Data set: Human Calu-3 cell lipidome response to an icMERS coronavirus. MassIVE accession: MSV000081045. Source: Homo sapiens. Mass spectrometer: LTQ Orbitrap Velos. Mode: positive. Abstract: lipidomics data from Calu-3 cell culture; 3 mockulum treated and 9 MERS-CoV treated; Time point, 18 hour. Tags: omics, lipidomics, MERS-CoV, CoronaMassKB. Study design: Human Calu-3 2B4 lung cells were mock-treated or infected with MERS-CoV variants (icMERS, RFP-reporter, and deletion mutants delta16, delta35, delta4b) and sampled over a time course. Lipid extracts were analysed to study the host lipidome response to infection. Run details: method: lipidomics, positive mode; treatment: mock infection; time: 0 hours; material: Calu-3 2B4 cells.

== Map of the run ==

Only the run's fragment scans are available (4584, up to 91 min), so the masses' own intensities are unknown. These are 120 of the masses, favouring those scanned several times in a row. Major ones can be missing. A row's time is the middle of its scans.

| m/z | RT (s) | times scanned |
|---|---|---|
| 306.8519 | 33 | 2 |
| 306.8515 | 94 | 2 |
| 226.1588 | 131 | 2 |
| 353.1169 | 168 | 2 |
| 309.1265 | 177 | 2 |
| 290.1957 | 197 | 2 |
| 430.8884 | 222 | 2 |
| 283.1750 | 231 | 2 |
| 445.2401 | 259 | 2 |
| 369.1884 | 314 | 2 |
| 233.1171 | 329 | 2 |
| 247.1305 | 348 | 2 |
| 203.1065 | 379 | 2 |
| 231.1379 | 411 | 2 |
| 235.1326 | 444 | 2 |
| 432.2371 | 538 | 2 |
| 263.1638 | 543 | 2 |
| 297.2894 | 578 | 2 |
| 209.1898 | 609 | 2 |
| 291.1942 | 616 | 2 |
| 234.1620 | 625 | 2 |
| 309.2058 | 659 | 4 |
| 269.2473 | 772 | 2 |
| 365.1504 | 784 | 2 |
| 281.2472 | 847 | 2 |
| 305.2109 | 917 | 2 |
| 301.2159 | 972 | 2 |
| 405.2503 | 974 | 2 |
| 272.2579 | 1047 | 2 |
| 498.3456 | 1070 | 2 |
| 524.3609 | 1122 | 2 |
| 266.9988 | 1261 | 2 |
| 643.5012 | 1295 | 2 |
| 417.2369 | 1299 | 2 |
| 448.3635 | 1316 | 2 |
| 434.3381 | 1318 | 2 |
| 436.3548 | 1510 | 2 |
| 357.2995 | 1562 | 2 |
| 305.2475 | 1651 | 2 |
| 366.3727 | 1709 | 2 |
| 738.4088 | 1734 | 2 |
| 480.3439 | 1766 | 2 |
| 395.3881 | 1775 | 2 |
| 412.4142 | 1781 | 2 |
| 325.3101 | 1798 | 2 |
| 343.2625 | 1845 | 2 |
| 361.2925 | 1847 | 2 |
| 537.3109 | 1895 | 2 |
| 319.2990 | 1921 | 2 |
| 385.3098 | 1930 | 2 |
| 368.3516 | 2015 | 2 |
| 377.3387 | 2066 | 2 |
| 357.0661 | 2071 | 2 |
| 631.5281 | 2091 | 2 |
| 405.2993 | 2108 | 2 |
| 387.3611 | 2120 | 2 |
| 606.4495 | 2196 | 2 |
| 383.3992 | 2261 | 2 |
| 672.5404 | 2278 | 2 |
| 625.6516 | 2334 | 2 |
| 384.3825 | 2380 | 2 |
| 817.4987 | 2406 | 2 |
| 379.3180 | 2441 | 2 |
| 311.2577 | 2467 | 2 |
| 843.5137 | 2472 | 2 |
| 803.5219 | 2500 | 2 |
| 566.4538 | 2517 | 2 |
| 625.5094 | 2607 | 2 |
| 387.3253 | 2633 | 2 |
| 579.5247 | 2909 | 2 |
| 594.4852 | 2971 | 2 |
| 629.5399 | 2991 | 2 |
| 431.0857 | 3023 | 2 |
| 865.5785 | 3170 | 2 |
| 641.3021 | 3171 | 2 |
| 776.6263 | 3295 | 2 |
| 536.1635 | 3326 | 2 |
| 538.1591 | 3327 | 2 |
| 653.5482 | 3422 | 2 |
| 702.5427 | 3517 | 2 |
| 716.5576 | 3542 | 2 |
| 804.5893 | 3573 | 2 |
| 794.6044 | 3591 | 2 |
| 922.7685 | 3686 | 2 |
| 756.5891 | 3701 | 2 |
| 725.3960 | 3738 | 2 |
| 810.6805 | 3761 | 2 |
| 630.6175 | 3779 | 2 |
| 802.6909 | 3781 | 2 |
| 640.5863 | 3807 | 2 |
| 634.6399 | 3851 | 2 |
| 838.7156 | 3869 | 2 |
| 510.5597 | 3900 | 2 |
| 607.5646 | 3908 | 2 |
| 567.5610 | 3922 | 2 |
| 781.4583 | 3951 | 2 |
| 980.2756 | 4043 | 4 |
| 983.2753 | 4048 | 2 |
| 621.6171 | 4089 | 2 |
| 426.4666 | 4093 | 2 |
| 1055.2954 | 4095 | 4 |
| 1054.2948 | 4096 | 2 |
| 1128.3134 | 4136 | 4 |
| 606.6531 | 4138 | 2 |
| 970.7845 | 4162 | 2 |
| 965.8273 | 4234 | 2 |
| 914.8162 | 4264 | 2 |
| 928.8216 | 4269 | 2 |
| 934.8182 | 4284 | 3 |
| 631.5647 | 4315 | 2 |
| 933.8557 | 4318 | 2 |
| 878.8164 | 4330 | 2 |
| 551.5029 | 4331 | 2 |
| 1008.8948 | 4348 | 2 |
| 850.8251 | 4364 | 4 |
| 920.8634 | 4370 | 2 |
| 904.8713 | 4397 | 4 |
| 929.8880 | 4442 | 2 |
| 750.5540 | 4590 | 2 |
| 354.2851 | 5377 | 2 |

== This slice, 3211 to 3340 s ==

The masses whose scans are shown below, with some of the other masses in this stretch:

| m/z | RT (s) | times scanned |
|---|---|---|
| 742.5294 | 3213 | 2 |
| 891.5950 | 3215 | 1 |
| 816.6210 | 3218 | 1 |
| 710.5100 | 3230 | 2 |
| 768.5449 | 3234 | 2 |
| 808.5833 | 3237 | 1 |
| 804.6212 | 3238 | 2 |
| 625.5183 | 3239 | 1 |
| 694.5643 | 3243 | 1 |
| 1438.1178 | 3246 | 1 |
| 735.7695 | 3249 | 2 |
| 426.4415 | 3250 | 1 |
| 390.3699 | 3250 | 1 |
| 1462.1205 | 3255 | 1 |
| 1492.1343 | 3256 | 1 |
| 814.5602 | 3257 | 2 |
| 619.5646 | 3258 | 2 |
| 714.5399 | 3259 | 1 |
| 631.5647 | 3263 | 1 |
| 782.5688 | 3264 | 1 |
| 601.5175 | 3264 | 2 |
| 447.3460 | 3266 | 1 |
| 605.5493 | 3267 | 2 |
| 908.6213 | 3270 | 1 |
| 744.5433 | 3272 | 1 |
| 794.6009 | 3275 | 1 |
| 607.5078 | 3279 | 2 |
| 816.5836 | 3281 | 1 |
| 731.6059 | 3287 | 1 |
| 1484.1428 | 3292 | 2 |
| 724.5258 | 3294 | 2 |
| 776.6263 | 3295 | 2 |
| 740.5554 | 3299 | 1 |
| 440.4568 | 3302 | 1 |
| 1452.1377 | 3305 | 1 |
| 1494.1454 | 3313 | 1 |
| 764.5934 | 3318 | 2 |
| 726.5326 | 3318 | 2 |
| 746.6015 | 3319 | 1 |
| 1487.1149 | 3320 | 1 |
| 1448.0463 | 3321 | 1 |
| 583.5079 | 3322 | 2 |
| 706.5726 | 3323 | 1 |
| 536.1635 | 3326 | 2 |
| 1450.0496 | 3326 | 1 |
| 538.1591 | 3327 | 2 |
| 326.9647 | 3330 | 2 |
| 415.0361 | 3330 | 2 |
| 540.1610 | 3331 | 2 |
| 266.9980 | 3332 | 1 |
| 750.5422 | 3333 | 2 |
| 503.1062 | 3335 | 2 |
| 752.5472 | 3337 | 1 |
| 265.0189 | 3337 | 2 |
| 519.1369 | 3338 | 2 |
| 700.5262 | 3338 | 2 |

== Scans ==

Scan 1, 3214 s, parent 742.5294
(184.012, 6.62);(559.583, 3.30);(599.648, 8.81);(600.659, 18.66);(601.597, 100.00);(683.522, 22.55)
Tentative composition C41H75NO8P+. What was isolated is the M+2 isotope of that ion.

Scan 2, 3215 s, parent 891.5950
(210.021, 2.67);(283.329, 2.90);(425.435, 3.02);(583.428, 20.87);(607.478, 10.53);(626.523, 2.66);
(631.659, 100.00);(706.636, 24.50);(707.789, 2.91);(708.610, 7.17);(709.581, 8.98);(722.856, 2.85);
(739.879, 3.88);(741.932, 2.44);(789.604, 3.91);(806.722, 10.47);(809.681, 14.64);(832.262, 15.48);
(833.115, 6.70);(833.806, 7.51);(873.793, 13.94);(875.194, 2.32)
Tentative composition C47H88O13P+. Another ion of the same compound would help confirm this. Some main peaks are unassigned, so the spectrum may be mixed.

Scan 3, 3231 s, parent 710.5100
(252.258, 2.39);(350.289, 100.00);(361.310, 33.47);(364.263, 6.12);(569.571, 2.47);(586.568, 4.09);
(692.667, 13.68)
Tentative composition C40H73NO7P+. This scan alone may not settle the call.

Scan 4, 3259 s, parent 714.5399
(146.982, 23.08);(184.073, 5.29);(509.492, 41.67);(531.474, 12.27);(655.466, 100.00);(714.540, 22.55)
Probably PC O-30:0, C38H78NO7P, as [M+Na]+. Estimated probability 0.89.
Assigned peaks:
146.982 = C2H5NaO4P+
509.492 = C33H65O3+
531.474 = C33H64NaO3+
655.466 = C35H69NaO7P+ (C3H9N lost)
714.540 = C38H78NNaO7P+ precursor

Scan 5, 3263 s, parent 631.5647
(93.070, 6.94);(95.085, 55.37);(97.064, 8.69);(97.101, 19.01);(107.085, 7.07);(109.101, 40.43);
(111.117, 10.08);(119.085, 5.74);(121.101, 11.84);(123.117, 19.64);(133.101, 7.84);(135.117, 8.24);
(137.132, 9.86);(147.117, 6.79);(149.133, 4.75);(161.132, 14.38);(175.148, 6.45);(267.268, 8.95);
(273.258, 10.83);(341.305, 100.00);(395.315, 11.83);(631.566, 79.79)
C41H75O4+; most likely C41H76O5 as [M+H-H2O]+. No structure assigned. Estimated probability 0.91. Class: Glycerolipids.
Assigned peaks:
93.070 = C7H9+
95.085 = C7H11+
97.064 = C6H9O+
97.101 = C7H13+
107.085 = C8H11+
109.101 = C8H13+
111.117 = C8H15+
119.085 = C9H11+
121.101 = C9H13+
123.117 = C9H15+
133.101 = C10H13+
135.117 = C10H15+
137.132 = C10H17+
147.117 = C11H15+
149.133 = C11H17+
161.132 = C12H17+
175.148 = C13H19+
267.268 = C18H35O+
273.258 = C20H33+
341.305 = C21H41O3+
395.315 = C24H43O4+
631.566 = C41H75O4+ precursor

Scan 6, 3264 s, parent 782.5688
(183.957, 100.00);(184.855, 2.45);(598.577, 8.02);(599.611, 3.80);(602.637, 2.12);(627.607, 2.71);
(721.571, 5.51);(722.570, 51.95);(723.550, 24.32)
Tentative composition C44H81NO8P+.

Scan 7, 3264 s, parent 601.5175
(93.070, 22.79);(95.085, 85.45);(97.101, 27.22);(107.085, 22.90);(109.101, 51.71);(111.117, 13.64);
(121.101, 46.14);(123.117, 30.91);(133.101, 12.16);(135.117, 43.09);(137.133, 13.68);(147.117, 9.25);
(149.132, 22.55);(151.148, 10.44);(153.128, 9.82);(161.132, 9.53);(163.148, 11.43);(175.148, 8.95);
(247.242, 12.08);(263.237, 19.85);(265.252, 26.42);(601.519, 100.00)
C39H69O4+; most likely C39H70O5 as [M+H-H2O]+. No structure assigned. Estimated probability 0.84.
Assigned peaks:
93.070 = C7H9+
95.085 = C7H11+
97.101 = C7H13+
107.085 = C8H11+
109.101 = C8H13+
111.117 = C8H15+
121.101 = C9H13+
123.117 = C9H15+
133.101 = C10H13+
135.117 = C10H15+
137.133 = C10H17+
147.117 = C11H15+
149.132 = C11H17+
151.148 = C11H19+
153.128 = C10H17O+
161.132 = C12H17+
163.148 = C12H19+
175.148 = C13H19+
247.242 = C18H31+
263.237 = C18H31O+
265.252 = C18H33O+
601.519 = C39H69O4+ precursor

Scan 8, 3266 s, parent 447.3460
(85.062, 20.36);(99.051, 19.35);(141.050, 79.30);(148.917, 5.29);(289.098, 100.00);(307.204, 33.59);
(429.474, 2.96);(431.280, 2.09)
Tentative composition C28H47O4+. Some main peaks are unassigned, so the spectrum may be mixed.

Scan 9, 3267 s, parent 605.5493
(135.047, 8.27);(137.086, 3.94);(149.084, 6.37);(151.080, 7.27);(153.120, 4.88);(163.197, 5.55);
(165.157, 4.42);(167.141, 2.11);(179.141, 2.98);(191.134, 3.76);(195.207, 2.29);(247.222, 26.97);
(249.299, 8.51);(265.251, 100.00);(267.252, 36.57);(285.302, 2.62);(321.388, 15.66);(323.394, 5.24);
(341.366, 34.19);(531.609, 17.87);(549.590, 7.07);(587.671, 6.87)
Tentative composition C39H73O4+.

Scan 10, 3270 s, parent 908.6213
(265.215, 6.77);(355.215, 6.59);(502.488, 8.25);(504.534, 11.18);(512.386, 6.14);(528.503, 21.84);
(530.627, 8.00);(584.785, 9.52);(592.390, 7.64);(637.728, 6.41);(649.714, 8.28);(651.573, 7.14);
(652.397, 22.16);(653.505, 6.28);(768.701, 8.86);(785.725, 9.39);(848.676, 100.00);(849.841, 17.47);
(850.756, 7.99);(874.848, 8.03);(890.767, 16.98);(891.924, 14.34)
Tentative composition C47H91NO13P+. Some main peaks are unassigned, so the spectrum may be mixed.

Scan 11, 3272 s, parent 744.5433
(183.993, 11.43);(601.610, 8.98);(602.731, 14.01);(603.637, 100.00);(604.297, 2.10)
Tentative composition C41H77NO8P+. What was isolated is the M+2 isotope of that ion.

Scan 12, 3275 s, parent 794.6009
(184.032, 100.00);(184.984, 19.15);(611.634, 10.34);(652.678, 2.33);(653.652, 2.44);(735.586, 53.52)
C46H85NO7P+; most likely C46H84NO7P as [M+H]+. No structure assigned. This scan alone may not settle the call. Estimated probability 0.74.
Assigned peaks:
184.984 = C3H6O7P+

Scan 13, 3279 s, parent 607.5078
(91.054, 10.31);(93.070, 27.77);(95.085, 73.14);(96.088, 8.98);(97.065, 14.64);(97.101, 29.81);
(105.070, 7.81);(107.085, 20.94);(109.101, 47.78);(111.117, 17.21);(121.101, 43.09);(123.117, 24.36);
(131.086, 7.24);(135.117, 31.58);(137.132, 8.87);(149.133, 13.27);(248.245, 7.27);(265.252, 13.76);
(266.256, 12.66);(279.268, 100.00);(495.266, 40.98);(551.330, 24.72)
Tentative composition C41H67O3+.
Assigned peaks:
91.054 = C7H7+
93.070 = C7H9+
95.085 = C7H11+
97.065 = C6H9O+
97.101 = C7H13+
105.070 = C8H9+
107.085 = C8H11+
109.101 = C8H13+
111.117 = C8H15+
121.101 = C9H13+
123.117 = C9H15+
131.086 = C10H11+
135.117 = C10H15+
137.132 = C10H17+
149.133 = C11H17+
265.252 = C18H33O+
279.268 = C19H35O+

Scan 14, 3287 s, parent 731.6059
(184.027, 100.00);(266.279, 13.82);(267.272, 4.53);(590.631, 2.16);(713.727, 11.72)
Tentative composition C41H84N2O6P+. This scan alone may not settle the call.

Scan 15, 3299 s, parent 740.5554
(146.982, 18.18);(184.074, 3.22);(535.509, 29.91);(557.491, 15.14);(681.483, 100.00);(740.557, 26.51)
A weak lead: PC O-32:1, C40H80NO7P, [M+Na]+. Estimated probability 0.55.
Assigned peaks:
146.982 = C2H5NaO4P+
535.509 = C35H67O3+
681.483 = C37H71NaO7P+ (C3H9N lost)
740.557 = C40H80NNaO7P+ precursor

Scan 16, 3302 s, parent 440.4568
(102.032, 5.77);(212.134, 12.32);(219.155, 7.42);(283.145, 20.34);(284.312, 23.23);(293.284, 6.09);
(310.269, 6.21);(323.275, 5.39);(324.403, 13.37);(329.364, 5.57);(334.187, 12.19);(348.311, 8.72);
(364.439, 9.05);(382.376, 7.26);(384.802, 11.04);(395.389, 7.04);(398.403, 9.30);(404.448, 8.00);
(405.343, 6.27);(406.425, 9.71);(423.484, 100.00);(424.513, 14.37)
Tentative composition C27H58N3O+. This scan alone may not settle the call. Some main peaks are unassigned, so the spectrum may be mixed.

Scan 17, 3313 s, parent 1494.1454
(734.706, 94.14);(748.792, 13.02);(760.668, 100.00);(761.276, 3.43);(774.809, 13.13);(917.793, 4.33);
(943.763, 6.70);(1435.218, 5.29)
Tentative composition C80H164N2NaO16P2+. Another ion of the same compound would help confirm this. Some main peaks are unassigned, so the spectrum may be mixed.

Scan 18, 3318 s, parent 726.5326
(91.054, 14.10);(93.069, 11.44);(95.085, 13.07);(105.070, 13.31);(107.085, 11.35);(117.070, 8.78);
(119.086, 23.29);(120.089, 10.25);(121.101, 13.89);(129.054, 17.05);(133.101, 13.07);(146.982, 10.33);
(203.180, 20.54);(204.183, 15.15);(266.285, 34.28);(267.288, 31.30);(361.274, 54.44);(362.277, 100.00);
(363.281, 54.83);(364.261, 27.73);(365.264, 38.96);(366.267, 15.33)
Tentative composition C41H75NO7P+. What was isolated is the M+2 isotope of that ion. Estimated probability 0.77.

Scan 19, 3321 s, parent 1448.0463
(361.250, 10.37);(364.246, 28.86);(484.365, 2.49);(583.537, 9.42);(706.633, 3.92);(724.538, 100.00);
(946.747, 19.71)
Tentative composition C82H149N2O14P2+. Another ion of the same compound would help confirm this. Some main peaks are unassigned, so the spectrum may be mixed.

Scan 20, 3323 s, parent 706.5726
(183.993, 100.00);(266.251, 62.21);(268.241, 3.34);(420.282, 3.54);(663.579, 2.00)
Tentative composition C39H81NO7P+. This scan alone may not settle the call.

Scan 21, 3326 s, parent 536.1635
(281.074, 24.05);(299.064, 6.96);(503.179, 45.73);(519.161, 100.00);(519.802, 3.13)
Reads as siloxane background ion. This scan alone may not settle the call. Estimated probability 0.93.

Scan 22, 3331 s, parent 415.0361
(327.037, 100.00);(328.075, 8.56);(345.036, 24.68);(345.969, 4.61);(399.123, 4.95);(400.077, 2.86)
Reads as inorganic or metal-containing ion. This scan alone may not settle the call. Estimated probability 0.78.

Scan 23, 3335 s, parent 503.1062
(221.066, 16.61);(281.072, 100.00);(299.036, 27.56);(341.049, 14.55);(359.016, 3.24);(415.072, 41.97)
Reads as siloxane background ion. This scan alone may not settle the call. Estimated probability 0.93.

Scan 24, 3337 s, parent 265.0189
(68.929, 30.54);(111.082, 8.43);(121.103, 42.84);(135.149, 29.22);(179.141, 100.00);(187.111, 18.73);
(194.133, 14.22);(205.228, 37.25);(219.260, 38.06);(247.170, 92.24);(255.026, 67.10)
Reads as inorganic or metal-containing ion. This scan alone may not settle the call. Estimated probability 0.78.

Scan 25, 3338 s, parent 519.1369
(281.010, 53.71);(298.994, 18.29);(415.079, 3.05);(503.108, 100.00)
Reads as siloxane background ion. This scan alone may not settle the call. Estimated probability 0.93.

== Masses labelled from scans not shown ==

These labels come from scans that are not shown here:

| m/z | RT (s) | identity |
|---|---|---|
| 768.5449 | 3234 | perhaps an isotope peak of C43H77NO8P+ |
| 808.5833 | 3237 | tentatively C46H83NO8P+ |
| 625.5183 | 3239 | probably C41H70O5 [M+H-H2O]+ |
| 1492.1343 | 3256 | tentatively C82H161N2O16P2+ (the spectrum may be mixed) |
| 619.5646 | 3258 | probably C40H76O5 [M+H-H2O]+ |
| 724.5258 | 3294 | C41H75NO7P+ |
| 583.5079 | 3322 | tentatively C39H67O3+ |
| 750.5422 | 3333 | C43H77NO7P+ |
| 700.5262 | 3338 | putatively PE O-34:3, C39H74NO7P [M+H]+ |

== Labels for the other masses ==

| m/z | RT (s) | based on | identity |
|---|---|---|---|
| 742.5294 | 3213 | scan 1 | perhaps an isotope peak of C41H75NO8P+ |
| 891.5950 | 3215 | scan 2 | tentatively C47H88O13P+ (the spectrum may be mixed) |
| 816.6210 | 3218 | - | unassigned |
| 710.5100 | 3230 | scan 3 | tentatively C40H73NO7P+ |
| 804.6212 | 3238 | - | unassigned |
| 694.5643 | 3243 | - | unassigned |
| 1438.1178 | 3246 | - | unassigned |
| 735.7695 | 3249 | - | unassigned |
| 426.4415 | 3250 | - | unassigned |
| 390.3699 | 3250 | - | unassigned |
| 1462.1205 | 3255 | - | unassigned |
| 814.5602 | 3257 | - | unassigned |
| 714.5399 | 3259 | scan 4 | likely PC O-30:0, C38H78NO7P [M+Na]+ |
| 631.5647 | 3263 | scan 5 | probably C41H76O5 [M+H-H2O]+ |
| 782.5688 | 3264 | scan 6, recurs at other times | tentatively C44H81NO8P+ (perhaps background, or a peak's tail) |
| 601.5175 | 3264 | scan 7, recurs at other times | probably C39H70O5 [M+H-H2O]+ (perhaps background, or a peak's tail) |
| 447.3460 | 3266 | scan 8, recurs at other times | tentatively C28H47O4+ (the spectrum may be mixed) (perhaps background, or a peak's tail) |
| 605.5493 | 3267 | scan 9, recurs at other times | tentatively C39H73O4+ (perhaps background, or a peak's tail) |
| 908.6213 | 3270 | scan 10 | tentatively C47H91NO13P+ (the spectrum may be mixed) |
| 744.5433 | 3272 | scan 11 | perhaps an isotope peak of C41H77NO8P+ |
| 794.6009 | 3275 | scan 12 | probably C46H84NO7P [M+H]+ |
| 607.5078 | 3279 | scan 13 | tentatively C41H67O3+ |
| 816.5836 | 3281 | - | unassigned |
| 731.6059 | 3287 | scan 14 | tentatively C41H84N2O6P+ |
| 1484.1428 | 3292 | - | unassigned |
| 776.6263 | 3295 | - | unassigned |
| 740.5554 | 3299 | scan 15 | tentatively PC O-32:1, C40H80NO7P [M+Na]+ |
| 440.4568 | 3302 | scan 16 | tentatively C27H58N3O+ (the spectrum may be mixed) |
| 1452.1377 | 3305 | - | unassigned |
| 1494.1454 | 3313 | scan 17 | tentatively C80H164N2NaO16P2+ (the spectrum may be mixed) |
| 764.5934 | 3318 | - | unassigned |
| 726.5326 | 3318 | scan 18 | perhaps an isotope peak of C41H75NO7P+ |
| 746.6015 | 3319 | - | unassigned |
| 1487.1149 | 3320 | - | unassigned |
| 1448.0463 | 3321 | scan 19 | tentatively C82H149N2O14P2+ (the spectrum may be mixed) |
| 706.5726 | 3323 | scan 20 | tentatively C39H81NO7P+ |
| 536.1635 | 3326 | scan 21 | probably a siloxane background ion |
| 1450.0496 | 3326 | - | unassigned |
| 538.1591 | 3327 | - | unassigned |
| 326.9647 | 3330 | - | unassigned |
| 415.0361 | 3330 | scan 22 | probably an inorganic or metal-containing ion |
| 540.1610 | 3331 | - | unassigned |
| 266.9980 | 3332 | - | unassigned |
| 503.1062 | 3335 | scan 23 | probably a siloxane background ion |
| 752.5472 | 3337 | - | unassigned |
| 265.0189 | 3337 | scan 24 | probably an inorganic or metal-containing ion |
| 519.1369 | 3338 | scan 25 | probably a siloxane background ion |